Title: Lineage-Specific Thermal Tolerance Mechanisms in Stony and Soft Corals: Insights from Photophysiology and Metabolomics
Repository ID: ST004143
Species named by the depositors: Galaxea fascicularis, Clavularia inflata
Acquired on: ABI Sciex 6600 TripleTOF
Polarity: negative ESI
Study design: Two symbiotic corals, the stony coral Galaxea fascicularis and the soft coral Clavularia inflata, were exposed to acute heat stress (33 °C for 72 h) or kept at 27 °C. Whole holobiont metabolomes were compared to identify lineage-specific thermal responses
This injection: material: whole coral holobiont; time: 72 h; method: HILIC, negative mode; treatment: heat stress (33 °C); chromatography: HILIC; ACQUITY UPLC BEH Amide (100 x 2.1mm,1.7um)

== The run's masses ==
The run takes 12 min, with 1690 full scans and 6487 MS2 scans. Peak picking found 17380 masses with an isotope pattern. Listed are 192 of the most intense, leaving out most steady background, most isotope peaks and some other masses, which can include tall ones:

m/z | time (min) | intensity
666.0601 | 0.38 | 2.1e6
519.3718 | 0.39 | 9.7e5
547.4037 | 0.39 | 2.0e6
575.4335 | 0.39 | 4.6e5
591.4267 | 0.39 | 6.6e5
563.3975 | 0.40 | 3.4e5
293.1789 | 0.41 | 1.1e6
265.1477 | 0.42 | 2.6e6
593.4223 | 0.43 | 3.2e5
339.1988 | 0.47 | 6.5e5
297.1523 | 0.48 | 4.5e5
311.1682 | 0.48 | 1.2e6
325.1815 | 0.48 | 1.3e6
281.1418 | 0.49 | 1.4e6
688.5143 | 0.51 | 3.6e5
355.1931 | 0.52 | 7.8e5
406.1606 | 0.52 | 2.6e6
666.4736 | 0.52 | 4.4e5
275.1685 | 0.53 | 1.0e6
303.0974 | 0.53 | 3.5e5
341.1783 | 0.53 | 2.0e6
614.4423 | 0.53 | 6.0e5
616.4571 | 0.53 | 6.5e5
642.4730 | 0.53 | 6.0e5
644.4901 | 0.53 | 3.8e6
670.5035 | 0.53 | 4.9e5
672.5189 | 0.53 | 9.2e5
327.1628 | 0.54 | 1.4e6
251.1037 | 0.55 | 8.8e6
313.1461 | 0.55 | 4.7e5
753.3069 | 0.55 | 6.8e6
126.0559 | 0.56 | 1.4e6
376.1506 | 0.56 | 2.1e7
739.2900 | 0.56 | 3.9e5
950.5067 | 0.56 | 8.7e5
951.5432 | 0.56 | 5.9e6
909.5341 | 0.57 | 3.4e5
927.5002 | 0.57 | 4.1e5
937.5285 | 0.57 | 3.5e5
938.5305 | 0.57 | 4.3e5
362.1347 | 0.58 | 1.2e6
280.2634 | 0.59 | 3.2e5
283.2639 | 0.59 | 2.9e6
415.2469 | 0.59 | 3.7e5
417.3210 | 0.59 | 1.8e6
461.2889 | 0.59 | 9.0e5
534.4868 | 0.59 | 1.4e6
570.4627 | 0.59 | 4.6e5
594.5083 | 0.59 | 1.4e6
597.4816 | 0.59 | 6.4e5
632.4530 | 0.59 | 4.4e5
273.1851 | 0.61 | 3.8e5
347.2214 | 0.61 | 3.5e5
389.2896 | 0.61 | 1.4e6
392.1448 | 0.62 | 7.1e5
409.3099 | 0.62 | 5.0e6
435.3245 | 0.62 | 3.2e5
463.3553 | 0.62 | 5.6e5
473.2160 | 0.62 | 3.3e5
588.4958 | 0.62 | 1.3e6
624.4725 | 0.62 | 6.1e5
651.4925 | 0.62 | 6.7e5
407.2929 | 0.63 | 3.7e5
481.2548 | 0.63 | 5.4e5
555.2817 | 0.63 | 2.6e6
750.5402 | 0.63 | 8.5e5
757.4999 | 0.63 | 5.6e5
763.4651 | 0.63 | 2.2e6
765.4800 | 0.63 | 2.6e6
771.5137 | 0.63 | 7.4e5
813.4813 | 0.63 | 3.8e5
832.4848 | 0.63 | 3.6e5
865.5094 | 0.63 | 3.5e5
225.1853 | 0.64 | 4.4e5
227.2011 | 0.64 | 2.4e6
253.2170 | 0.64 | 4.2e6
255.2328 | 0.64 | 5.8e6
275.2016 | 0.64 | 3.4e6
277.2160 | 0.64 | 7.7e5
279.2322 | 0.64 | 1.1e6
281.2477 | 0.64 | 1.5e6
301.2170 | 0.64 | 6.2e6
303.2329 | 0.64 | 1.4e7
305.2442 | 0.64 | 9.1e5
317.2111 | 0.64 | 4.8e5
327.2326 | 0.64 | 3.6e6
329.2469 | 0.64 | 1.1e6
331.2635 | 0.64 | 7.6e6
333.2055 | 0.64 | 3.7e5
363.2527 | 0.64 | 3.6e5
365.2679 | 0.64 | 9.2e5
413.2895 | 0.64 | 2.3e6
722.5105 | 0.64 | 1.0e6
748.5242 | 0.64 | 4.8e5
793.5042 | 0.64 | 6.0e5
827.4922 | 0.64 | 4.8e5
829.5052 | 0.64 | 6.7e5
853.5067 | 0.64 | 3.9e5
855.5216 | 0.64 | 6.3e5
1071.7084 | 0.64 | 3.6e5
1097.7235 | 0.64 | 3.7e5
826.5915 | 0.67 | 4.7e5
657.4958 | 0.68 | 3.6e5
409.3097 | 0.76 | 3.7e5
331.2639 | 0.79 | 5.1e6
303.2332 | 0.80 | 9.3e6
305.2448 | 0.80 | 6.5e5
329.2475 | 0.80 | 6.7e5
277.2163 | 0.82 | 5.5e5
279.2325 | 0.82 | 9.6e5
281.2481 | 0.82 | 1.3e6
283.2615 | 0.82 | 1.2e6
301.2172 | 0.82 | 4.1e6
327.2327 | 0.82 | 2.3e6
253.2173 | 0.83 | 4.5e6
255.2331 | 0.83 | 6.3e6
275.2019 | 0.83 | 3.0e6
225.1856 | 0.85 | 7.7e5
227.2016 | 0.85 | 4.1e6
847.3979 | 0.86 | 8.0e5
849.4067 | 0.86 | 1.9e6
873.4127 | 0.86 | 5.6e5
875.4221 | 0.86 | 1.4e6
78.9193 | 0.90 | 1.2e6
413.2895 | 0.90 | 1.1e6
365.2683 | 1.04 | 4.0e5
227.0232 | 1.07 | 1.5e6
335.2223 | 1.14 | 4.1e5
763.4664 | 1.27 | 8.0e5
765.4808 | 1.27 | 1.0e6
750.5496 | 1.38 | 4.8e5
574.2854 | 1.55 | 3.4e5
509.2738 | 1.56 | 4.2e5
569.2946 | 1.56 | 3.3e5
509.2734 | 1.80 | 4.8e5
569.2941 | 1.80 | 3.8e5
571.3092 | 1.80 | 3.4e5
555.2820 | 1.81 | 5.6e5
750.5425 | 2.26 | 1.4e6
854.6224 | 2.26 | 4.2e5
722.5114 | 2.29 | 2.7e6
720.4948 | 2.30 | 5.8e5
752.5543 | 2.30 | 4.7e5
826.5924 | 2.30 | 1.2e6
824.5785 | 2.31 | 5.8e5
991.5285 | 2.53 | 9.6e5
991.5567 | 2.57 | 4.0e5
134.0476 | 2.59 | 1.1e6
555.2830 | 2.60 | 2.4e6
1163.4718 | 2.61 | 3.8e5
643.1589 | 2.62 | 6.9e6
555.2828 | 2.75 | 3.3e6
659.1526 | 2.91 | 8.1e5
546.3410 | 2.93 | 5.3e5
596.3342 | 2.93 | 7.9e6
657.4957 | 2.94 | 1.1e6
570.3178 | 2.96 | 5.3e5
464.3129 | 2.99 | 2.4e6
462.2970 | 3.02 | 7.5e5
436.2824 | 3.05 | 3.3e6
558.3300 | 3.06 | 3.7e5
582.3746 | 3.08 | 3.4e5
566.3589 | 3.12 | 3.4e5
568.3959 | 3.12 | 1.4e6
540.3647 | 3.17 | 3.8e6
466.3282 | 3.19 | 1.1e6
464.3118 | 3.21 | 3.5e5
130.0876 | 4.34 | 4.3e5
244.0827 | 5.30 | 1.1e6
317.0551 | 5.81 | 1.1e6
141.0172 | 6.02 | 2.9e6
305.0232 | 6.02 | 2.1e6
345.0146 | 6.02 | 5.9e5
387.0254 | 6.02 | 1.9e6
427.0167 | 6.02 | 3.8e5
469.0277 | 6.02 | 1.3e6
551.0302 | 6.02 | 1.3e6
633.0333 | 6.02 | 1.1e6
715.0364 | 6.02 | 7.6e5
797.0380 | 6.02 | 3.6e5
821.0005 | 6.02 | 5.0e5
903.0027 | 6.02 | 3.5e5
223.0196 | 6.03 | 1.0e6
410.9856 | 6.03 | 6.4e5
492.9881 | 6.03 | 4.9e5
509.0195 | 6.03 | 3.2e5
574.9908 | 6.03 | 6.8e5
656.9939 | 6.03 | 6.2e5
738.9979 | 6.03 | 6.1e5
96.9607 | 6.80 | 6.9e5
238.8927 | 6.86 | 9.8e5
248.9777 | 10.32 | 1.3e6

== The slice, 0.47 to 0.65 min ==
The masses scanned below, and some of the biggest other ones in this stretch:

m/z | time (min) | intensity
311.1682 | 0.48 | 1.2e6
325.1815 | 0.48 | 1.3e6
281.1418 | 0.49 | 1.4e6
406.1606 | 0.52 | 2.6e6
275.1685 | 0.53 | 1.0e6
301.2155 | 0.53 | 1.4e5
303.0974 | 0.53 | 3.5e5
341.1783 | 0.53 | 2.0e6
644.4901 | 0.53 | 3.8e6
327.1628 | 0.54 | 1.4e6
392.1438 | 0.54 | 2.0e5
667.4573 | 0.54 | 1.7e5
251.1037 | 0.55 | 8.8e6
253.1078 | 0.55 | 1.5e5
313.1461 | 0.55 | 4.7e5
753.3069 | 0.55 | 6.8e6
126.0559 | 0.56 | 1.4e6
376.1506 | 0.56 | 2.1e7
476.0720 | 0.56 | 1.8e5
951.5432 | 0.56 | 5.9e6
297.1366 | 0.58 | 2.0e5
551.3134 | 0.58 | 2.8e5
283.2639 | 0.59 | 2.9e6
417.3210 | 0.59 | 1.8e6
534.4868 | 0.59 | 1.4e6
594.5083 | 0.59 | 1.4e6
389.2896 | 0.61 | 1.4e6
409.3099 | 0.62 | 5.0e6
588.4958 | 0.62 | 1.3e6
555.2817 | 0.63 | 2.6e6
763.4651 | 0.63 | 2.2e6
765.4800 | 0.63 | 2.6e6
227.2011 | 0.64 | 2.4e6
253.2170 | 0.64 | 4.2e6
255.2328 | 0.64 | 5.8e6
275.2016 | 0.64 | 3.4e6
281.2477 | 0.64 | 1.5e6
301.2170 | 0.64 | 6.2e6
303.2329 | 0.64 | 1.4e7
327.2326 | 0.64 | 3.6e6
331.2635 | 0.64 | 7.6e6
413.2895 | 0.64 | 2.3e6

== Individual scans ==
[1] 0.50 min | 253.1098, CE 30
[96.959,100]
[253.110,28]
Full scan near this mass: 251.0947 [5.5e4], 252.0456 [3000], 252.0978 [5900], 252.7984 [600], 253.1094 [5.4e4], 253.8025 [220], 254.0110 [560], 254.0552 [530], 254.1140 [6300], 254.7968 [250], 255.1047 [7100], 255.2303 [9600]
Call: Best ion formula, uncertain: C10H21O5S-. This ion alone may not settle the call.
Peaks:
- m/z 96.959 HO4S- (C10H20O lost)
- m/z 253.110 precursor

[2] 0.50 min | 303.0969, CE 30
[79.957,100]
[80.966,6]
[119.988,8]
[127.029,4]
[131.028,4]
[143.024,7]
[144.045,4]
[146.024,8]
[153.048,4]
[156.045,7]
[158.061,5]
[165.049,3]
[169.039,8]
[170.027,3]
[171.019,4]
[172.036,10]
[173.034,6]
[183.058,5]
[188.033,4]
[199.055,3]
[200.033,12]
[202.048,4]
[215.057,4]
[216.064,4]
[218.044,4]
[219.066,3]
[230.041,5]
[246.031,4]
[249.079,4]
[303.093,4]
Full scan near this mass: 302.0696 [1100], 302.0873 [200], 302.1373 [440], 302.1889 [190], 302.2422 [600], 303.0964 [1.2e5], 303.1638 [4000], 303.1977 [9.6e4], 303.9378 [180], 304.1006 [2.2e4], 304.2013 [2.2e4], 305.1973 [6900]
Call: Best ion formula, uncertain: C15H15N2O5-. This scan alone may not settle the call.

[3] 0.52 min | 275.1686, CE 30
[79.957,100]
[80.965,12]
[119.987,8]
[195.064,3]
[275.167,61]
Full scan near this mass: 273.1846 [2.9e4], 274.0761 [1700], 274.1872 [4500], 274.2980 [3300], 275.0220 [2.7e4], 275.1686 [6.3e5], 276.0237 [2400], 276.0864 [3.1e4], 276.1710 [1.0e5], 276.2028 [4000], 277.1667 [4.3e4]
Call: Ion C14H27O3S-, likely [M-H]- of C14H28O3S; structure open.
Peaks:
- m/z 80.965 HO3S- (C14H26 lost)
- m/z 275.167 precursor
Candidates for C14H28O3S [M-H]-, with the chance of each:
- 0.44 tetradec-1-ene-1-sulfonic acid, CCCCCCCCCCCCC=CS(=O)(=O)O
- 0.56 none of these

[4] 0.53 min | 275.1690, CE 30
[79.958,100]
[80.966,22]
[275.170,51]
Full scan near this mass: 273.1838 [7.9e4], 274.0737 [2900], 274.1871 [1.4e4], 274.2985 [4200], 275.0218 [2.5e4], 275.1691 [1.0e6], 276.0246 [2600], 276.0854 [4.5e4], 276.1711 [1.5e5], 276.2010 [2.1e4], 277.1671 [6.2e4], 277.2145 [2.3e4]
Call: Ion C14H27O3S-, likely [M-H]- of C14H28O3S; structure open. Likely class: Organic sulfonic acids and derivatives.
Peaks:
- m/z 80.966 HO3S- (C14H26 lost)
- m/z 275.170 precursor
Candidates for C14H28O3S [M-H]-, with the chance of each:
- 0.44 tetradec-1-ene-1-sulfonic acid, CCCCCCCCCCCCC=CS(=O)(=O)O
- 0.56 none of these

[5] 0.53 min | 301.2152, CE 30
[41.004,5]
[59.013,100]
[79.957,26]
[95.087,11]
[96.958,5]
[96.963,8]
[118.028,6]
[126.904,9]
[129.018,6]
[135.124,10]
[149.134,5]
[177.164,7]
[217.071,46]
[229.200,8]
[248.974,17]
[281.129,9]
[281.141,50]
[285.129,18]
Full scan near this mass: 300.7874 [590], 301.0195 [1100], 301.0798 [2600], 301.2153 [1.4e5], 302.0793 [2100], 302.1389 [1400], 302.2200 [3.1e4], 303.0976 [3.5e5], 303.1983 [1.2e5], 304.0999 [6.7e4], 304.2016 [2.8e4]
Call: Composition C20H29O2-; not identified further. This scan alone may not settle the call.

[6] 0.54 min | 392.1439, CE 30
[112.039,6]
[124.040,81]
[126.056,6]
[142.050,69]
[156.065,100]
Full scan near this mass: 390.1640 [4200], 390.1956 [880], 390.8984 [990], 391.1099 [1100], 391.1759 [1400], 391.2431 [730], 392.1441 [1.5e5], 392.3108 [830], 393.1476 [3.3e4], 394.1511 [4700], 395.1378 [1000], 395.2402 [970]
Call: Formula candidates: C18H22N3O7-, score 0.60. Top candidate: [M-H]- of C18H23N3O7. If C18H22N3O7-: assigned ions: 156.065 C7H10NO3-, 142.050 C6H8NO3-, 126.056 C6H8NO2-, 124.040 C6H6NO2-, 112.039 C5H6NO2-.

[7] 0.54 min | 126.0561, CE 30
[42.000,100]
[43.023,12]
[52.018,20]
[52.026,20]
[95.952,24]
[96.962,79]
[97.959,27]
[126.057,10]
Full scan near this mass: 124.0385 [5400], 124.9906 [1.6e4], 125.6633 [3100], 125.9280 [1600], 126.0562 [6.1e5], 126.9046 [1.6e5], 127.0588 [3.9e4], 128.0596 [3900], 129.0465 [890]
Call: Composition C6H8NO2-; not identified further. This scan alone may not settle the call. Some main peaks are unassigned, so the spectrum may be mixed.

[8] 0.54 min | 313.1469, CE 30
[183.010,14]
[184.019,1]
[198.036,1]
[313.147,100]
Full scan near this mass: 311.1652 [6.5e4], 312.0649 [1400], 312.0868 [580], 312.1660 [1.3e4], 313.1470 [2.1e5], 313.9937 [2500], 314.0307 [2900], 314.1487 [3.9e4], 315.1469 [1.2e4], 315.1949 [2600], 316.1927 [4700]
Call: Ion C16H25O4S-, likely [M-H]- of C16H26O4S; structure open.
Peaks:
- m/z 183.010 C8H7O3S- (C8H18O lost)
- m/z 313.147 precursor

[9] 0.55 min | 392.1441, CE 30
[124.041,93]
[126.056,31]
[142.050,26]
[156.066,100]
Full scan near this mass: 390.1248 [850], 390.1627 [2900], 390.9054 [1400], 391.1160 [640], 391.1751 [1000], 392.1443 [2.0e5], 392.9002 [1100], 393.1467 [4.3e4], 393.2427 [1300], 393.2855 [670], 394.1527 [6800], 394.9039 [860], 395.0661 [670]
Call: Formula candidates: C18H22N3O7-, score 0.67. Top candidate: [M-H]- of C18H23N3O7. If C18H22N3O7-: assigned product ions: 156.066 C7H10NO3-, 142.050 C6H8NO3-, 126.056 C6H8NO2-, 124.041 C6H6NO2-.

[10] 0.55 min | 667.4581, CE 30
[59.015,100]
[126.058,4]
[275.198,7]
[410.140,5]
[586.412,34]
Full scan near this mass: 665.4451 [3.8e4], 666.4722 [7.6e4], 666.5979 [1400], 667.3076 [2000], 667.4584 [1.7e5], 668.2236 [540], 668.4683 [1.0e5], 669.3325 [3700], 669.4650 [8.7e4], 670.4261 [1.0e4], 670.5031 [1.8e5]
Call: Formula candidates: C34H68O10P-, score 0.17. Fragments with one fitting formula: 59.015 C2H3O2-.

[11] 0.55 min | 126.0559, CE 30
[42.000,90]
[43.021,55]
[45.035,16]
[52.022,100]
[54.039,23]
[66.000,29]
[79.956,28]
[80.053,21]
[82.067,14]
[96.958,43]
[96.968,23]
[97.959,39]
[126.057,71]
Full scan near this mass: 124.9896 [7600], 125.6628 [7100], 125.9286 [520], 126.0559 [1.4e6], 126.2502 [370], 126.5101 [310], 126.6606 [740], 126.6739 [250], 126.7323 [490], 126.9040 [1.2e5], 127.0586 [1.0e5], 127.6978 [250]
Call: Composition C6H8NO2-; not identified further. This scan alone may not settle the call. Some main peaks are unassigned, so the spectrum may be mixed.

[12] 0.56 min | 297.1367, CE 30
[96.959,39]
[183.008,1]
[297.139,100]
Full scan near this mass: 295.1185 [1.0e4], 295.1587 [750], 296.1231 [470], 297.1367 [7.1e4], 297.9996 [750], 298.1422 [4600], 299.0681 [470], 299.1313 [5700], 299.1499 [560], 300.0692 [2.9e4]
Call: Ion C12H25O6S-, likely [M-H]- of C12H26O6S; structure open. This scan alone may not settle the call.
Peaks:
- m/z 96.959 HO4S-
- m/z 297.139 precursor

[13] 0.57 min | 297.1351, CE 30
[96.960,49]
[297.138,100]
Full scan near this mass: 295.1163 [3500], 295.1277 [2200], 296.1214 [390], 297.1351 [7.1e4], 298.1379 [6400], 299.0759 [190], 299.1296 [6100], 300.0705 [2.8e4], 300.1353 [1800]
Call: Ion C12H25O6S-, likely [M-H]- of C12H26O6S; structure open. Likely class: Organic sulfuric acids and derivatives.
Peaks:
- m/z 96.960 HO4S-
- m/z 297.138 precursor

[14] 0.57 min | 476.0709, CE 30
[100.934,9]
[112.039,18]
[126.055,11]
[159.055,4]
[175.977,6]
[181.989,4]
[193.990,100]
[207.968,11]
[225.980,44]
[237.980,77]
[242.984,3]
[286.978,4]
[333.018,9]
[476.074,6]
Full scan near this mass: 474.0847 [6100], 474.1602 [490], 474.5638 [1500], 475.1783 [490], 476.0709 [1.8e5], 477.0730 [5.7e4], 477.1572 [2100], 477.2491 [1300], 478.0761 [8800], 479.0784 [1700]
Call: Formula candidates: C14H22NO15S-, score 0.46.

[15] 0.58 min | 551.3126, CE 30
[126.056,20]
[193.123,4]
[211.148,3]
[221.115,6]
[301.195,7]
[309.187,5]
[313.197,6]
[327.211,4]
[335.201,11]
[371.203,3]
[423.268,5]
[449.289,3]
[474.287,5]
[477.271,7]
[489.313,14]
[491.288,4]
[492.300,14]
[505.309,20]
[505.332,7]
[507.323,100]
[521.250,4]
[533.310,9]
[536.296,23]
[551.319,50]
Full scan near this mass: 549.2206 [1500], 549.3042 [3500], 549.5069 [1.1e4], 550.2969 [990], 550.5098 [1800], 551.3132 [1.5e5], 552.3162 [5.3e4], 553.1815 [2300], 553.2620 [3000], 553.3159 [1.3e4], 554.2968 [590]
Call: Formula candidates: C29H47N2O6S-, score 0.35; C32H43N2O6-, score 0.29. Neutral losses: CO2 to 507.323, CH2O2 to 505.309.

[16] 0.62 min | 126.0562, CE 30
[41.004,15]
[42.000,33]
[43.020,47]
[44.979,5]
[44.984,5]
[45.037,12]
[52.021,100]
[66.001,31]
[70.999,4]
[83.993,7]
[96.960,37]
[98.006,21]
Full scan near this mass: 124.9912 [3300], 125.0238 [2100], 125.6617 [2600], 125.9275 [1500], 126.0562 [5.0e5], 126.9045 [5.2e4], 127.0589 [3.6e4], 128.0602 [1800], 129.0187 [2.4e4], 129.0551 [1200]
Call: Composition C6H8NO2-; not identified further.
Peaks:
- m/z 41.004 C2HO- (C4H7NO lost)
- m/z 42.000 CNO- (C5H8O lost)
- m/z 43.020 C2H3O- (C4H5NO lost)
- m/z 52.021 C3H2N- (C3H6O2 lost)

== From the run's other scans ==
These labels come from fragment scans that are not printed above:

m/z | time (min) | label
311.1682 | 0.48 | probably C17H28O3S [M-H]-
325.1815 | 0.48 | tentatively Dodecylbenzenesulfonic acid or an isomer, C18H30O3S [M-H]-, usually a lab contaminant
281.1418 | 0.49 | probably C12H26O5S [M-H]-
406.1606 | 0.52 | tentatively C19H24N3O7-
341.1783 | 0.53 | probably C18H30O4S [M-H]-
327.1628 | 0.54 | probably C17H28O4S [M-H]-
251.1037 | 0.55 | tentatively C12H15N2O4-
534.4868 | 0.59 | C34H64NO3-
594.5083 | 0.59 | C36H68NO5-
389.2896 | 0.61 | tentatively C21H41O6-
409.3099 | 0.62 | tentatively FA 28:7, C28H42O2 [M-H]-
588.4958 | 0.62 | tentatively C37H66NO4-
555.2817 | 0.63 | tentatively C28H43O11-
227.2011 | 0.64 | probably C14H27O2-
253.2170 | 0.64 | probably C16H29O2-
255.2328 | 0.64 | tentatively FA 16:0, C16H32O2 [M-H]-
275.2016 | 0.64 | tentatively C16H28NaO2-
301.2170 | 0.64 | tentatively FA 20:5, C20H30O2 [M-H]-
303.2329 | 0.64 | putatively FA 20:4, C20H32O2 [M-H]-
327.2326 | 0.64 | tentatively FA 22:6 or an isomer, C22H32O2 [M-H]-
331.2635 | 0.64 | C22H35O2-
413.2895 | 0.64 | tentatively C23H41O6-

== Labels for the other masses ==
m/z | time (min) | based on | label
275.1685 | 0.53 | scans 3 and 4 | probably C14H28O3S [M-H]-
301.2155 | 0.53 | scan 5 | probably C20H29O2-
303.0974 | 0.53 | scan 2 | tentatively C15H15N2O5-
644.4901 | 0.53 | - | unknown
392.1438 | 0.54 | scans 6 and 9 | unknown
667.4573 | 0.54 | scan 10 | unknown
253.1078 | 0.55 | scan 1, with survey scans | probably an isotope peak of 251.1037, and not the ion that its scan alone suggests
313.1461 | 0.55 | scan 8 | probably C16H26O4S [M-H]-
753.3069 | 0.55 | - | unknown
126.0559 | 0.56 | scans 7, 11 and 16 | probably C6H8NO2- (the spectrum may be mixed)
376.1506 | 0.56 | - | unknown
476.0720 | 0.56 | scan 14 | unknown
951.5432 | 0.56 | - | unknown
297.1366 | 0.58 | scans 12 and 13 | probably C12H26O6S [M-H]-
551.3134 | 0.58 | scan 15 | unknown
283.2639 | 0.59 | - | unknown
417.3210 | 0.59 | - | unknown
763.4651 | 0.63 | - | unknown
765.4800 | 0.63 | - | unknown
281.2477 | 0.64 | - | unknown